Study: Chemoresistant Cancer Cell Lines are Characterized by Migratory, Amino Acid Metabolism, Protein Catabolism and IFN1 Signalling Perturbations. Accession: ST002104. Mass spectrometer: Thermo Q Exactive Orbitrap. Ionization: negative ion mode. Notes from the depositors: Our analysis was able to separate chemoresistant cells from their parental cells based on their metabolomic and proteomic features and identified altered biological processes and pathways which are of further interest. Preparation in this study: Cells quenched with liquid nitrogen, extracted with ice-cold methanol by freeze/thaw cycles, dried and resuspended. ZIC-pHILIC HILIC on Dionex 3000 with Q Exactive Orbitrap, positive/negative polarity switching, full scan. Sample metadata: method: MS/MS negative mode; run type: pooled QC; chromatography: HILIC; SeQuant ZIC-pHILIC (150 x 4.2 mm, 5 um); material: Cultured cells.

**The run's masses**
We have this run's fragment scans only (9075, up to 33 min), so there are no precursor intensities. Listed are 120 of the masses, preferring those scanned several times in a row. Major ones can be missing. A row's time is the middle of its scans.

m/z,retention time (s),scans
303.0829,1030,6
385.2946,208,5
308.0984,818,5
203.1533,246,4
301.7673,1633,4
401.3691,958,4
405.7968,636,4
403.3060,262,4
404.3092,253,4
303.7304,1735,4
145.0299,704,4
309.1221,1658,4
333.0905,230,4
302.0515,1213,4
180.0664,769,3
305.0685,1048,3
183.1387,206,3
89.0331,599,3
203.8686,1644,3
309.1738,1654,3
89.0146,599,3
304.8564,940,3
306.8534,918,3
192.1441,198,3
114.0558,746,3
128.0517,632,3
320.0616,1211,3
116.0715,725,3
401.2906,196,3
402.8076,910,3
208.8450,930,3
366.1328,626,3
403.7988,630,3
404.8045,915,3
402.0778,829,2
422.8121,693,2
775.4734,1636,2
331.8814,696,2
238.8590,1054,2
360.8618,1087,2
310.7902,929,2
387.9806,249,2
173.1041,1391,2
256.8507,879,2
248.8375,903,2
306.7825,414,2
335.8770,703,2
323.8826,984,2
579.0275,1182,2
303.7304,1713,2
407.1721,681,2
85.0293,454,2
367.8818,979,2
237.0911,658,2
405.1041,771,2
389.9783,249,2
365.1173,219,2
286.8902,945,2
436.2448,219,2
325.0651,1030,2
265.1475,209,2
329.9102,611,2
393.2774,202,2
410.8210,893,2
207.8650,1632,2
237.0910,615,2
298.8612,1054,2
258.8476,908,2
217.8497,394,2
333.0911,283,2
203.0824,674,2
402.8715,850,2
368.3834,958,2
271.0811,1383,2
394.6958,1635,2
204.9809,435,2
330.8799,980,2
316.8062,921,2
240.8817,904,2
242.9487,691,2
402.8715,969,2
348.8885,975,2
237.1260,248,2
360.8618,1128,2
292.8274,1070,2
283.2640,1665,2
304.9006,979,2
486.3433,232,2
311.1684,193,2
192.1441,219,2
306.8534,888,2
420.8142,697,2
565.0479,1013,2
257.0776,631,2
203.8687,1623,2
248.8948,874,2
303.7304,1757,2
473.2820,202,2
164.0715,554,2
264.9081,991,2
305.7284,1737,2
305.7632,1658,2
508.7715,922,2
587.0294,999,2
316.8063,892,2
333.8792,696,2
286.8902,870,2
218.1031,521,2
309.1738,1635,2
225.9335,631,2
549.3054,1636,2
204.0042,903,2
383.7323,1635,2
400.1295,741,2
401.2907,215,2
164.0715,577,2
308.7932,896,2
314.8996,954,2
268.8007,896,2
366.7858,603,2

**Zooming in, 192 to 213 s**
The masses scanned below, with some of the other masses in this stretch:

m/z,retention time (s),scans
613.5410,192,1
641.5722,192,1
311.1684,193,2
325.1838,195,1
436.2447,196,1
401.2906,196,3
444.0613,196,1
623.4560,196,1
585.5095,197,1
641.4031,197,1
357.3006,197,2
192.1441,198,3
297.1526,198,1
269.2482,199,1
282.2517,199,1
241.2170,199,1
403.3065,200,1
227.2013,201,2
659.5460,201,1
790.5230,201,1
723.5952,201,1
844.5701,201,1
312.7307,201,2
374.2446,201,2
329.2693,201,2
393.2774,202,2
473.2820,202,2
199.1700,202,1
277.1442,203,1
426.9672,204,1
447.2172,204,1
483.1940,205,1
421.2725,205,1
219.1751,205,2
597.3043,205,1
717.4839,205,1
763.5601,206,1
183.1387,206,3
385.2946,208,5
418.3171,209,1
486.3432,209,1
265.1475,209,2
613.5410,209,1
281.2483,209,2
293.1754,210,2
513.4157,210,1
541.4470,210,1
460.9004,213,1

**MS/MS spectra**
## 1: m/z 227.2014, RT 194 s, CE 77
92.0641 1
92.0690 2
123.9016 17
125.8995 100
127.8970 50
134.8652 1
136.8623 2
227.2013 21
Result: The ion is C14H27O2-. Some main peaks are unassigned, so the spectrum may be mixed.

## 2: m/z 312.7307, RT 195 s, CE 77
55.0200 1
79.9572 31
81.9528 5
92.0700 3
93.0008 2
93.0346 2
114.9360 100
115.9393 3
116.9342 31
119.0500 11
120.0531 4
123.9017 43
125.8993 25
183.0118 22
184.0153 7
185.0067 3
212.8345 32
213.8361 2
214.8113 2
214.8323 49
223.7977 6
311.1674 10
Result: Reads as inorganic or metal-containing ion. (p = 0.80)

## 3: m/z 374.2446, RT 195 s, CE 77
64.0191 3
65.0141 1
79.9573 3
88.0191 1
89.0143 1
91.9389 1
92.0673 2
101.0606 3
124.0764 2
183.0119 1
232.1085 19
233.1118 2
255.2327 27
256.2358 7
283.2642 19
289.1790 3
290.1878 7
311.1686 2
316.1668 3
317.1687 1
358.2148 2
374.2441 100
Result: Tentative composition C21H32N3O3-. This spectrum alone may not be enough to confirm it.

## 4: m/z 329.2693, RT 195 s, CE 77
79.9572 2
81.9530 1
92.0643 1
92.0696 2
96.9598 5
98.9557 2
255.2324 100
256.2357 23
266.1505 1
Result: The ion is C19H37O4-. (p = 1.00).
Assigned peaks:
- 255.2324: C16H31O2- (loss of C3H6O2)

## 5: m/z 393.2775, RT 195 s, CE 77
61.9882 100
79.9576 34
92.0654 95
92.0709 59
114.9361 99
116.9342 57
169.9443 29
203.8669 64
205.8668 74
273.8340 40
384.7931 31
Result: The ion is C21H42ClO4-. Another ion of the same compound would help confirm this. Some main peaks are unassigned, so the spectrum may be mixed.

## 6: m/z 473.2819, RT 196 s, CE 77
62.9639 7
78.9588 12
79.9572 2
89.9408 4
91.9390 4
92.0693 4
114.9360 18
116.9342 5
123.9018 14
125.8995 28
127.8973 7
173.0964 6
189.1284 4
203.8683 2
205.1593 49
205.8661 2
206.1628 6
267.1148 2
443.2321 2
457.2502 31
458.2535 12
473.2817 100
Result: C28H42O4P-; most likely C28H43O4P as [M-H]-. No structure assigned. (p = 0.98).
Assigned peaks:
- 78.9588: O3P-
- 173.0964: C12H13O-
- 189.1284: C13H17O-
- 205.1593: C14H21O-
- 267.1148: C14H20O3P-
- 457.2502: C27H38O4P- (loss of CH4)
- 473.2817: C28H42O4P- (precursor)
Structure candidates for C28H43O4P [M-H]-, most likely first:
- bis(2,4-ditert-butylphenyl) hydrogen phosphate, CC(C)(C)c1ccc(OP(=O)(O)Oc2ccc(C(C)(C)C)cc2C(C)(C)C)c(C(C)(C)C)c1: 0.14
- bis(3,5-ditert-butyl-4-hydroxyphenyl)phosphinic acid, CC(C)(C)c1cc(P(=O)(O)c2cc(C(C)(C)C)c(O)c(C(C)(C)C)c2)cc(C(C)(C)C)c1O: 0.06
- other: 0.80

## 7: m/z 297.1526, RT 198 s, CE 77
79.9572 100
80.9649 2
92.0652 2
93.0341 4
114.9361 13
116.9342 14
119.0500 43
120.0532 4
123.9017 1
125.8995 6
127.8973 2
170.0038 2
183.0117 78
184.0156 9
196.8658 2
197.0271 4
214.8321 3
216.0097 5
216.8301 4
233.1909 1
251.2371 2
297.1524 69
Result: [M-H]- of C16H26O3S; a weak lead is 4-decan-3-ylbenzenesulfonic acid, CCCCCCCC(CC)c1ccc(S(=O)(=O)O)cc1 or something close to it. (p = 0.51).
Assigned peaks:
- 93.0341: C6H5O-
- 119.0500: C8H7O- (loss of C8H18O2S)
- 183.0117: C8H7O3S- (loss of C8H18)
- 297.1524: C16H25O3S- (precursor)
Structure candidates for C16H26O3S [M-H]-, most likely first:
- 4-decan-3-ylbenzenesulfonic acid, CCCCCCCC(CC)c1ccc(S(=O)(=O)O)cc1: 0.26
- 4-decan-5-ylbenzenesulfonic acid, CCCCCC(CCCC)c1ccc(S(=O)(=O)O)cc1: 0.13
- C10-LAS, CCCCCCC(CCC)c1ccc(S(=O)(=O)O)cc1: 0.10
- 4-decan-2-ylbenzenesulfonic acid, CCCCCCCCC(C)c1ccc(S(=O)(=O)O)cc1: 0.09
- other: 0.42

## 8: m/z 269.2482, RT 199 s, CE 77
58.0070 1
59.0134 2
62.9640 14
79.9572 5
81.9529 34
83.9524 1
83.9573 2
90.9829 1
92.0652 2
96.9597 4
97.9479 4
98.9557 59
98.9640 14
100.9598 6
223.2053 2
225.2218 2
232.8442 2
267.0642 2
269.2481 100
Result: Tentative composition C17H33O2-. Another ion of the same compound would help confirm this. Some main peaks are unassigned, so the spectrum may be mixed.

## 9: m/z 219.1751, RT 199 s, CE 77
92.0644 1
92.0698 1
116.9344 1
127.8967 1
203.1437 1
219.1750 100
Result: C15H23O-; most likely C15H24O as [M-H]-. No structure assigned.

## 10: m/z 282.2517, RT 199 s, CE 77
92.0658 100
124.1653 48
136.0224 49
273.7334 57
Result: The ion is C18H33O2-. What was isolated is the M+1 isotope of that ion.

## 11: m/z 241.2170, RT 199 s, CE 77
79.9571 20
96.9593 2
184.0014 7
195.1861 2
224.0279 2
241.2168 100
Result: The ion is C15H29O2-.

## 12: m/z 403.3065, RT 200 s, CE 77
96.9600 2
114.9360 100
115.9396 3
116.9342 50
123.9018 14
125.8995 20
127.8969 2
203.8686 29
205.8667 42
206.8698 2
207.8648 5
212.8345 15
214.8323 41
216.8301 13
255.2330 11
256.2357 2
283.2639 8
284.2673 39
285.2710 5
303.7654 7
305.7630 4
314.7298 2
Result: Tentative composition C22H43O6-. Another ion of the same compound would help confirm this. Some main peaks are unassigned, so the spectrum may be mixed. The spectrum may be mixed.

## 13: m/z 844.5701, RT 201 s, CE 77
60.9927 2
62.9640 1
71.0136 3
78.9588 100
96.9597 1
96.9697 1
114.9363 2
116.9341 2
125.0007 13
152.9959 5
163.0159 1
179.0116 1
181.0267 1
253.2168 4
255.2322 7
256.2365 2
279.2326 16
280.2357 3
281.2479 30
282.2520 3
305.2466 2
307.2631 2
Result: Tentative composition C45H83NO11P-. (p = 0.59).
Assigned peaks:
- 78.9588: O3P-
- 125.0007: C2H6O4P-
- 152.9959: C3H6O5P-
- 253.2168: C16H29O2-
- 255.2322: C16H31O2-
- 279.2326: C18H31O2-
- 281.2479: C18H33O2-
Structure candidates for C45H84NO11P [M-H]-, most likely first:
- CCCCCCCCC=CCCCCCCCC(=O)OCC(COP(=O)(O)OCCNC(=O)OCCOC)OC(=O)CCCCCCCC=CCCCCCCCC: 0.13
- other: 0.87

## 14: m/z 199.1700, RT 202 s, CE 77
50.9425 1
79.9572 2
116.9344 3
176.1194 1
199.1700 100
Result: C12H23O2-; most likely C12H24O2 as [M-H]-. No structure assigned.

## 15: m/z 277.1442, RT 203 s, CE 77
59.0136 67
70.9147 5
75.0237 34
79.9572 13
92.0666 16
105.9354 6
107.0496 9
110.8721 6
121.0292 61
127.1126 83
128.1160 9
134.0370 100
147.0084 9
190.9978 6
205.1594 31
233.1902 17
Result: C16H21O4-; most likely C16H22O4 as [M-H]-. No structure assigned. (p = 0.94).
Assigned peaks:
- 59.0136: C2H3O2-
- 107.0496: C7H7O- (loss of C9H14O3)
- 121.0292: C7H5O2- (loss of C9H16O2)
- 127.1126: C8H15O- (loss of C8H6O3)
- 134.0370: C8H6O2-•
- 205.1594: C14H21O- (loss of C2O3)
Structure candidates for C16H22O4 [M-H]-, most likely first:
- Octyl hydrogen phthalate, CCCCCCCCOC(=O)c1ccccc1C(=O)O: 0.21
- MEHP, CCCCC(CC)COC(=O)c1ccccc1C(=O)O: 0.16
- other: 0.63

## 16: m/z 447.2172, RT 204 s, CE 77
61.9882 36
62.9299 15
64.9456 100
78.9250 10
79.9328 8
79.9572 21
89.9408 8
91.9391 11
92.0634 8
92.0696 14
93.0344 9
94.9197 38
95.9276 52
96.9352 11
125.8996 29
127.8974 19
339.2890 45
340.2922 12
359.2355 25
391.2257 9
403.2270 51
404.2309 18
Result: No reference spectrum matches. No confident formula. Losses from the precursor: CO2 to 403.2270.

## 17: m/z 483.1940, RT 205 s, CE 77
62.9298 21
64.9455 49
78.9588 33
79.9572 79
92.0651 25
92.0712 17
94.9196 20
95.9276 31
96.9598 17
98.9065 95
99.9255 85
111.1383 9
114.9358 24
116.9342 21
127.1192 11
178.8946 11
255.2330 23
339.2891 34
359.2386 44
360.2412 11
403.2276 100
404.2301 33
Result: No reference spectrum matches. No confident formula. Losses from the precursor: HPO3 to 403.2276.

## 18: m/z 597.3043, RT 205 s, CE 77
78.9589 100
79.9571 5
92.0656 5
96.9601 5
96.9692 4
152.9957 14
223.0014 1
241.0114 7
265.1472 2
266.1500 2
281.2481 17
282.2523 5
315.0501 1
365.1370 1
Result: LPI 18:1, C27H51O12P, [M-H]-; lysophosphatidylinositol by its class-specific fragments.
Assigned peaks:
- 78.9589: O3P-
- 96.9692: H2O4P-
- 152.9957: C3H6O5P-
- 241.0114: C6H10O8P-
- 281.2481: C18H33O2-

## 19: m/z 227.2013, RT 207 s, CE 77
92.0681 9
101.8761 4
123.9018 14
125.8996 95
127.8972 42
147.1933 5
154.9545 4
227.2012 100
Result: The ion is C14H27O2-. Some main peaks are unassigned, so the spectrum may be mixed.

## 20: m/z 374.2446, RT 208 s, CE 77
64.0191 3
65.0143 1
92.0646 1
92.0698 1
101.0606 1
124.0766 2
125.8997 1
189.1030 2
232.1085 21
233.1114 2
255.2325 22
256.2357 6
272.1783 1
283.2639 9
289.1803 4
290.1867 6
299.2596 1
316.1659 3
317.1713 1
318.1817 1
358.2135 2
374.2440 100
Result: Tentative composition C21H32N3O3-. This spectrum alone may not be enough to confirm it.

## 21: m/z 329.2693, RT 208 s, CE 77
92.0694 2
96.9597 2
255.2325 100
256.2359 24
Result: The ion is C19H37O4-. (p = 1.00).
Assigned peaks:
- 255.2325: C16H31O2- (loss of C3H6O2)

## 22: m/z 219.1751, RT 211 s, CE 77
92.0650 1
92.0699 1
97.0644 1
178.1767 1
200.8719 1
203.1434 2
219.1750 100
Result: C15H23O-; most likely C15H24O as [M-H]-. No structure assigned.

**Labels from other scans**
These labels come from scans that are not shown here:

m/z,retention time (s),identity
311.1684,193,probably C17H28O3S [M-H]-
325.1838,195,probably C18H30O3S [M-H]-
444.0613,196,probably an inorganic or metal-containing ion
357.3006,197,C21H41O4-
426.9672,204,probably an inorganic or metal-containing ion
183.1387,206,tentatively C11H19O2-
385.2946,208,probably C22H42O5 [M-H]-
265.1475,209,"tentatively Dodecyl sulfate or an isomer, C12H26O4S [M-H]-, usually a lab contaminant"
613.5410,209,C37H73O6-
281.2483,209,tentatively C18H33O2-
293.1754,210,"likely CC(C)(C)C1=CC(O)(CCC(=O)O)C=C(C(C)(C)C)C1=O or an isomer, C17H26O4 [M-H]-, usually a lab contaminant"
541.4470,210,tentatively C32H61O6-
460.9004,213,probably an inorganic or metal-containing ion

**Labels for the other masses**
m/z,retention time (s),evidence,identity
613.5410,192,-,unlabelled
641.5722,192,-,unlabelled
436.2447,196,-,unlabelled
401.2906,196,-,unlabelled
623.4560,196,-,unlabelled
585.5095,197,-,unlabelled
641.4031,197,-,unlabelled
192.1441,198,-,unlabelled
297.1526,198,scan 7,"tentatively 4-decan-3-ylbenzenesulfonic acid or an isomer, C16H26O3S [M-H]-, usually a lab contaminant"
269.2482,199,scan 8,tentatively C17H33O2- (the spectrum may be mixed)
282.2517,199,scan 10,perhaps an isotope peak of C18H33O2-
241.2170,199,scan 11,probably C15H29O2-
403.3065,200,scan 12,tentatively C22H43O6- (the spectrum may be mixed)
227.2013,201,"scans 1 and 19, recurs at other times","probably C14H27O2- (the spectrum may be mixed) (perhaps background, or a peak's tail)"
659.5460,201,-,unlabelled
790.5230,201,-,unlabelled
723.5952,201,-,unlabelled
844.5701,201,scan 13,tentatively C45H83NO11P-
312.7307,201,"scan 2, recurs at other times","probably an inorganic or metal-containing ion (perhaps background, or a peak's tail)"
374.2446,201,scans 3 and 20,tentatively C21H32N3O3-
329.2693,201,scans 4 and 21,C19H37O4-
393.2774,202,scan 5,probably C21H42ClO4- (the spectrum may be mixed)
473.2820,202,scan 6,probably C28H43O4P [M-H]-
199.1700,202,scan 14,probably C12H24O2 [M-H]-
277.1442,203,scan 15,probably C16H22O4 [M-H]-
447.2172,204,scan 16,unlabelled
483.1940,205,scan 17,unlabelled
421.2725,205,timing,probably [M+Cl]- of the molecule that gives 385.2946 (C22H42O5)
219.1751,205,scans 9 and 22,probably C15H24O [M-H]-
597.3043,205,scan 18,"LPI 18:1, C27H51O12P [M-H]-"
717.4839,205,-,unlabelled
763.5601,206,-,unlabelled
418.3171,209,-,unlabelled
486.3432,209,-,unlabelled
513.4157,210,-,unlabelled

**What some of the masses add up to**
- At 208 s, 2 masses probably come from one molecule, C22H42O5: 385.2946 [M-H]- and 421.2725 [M+Cl]-.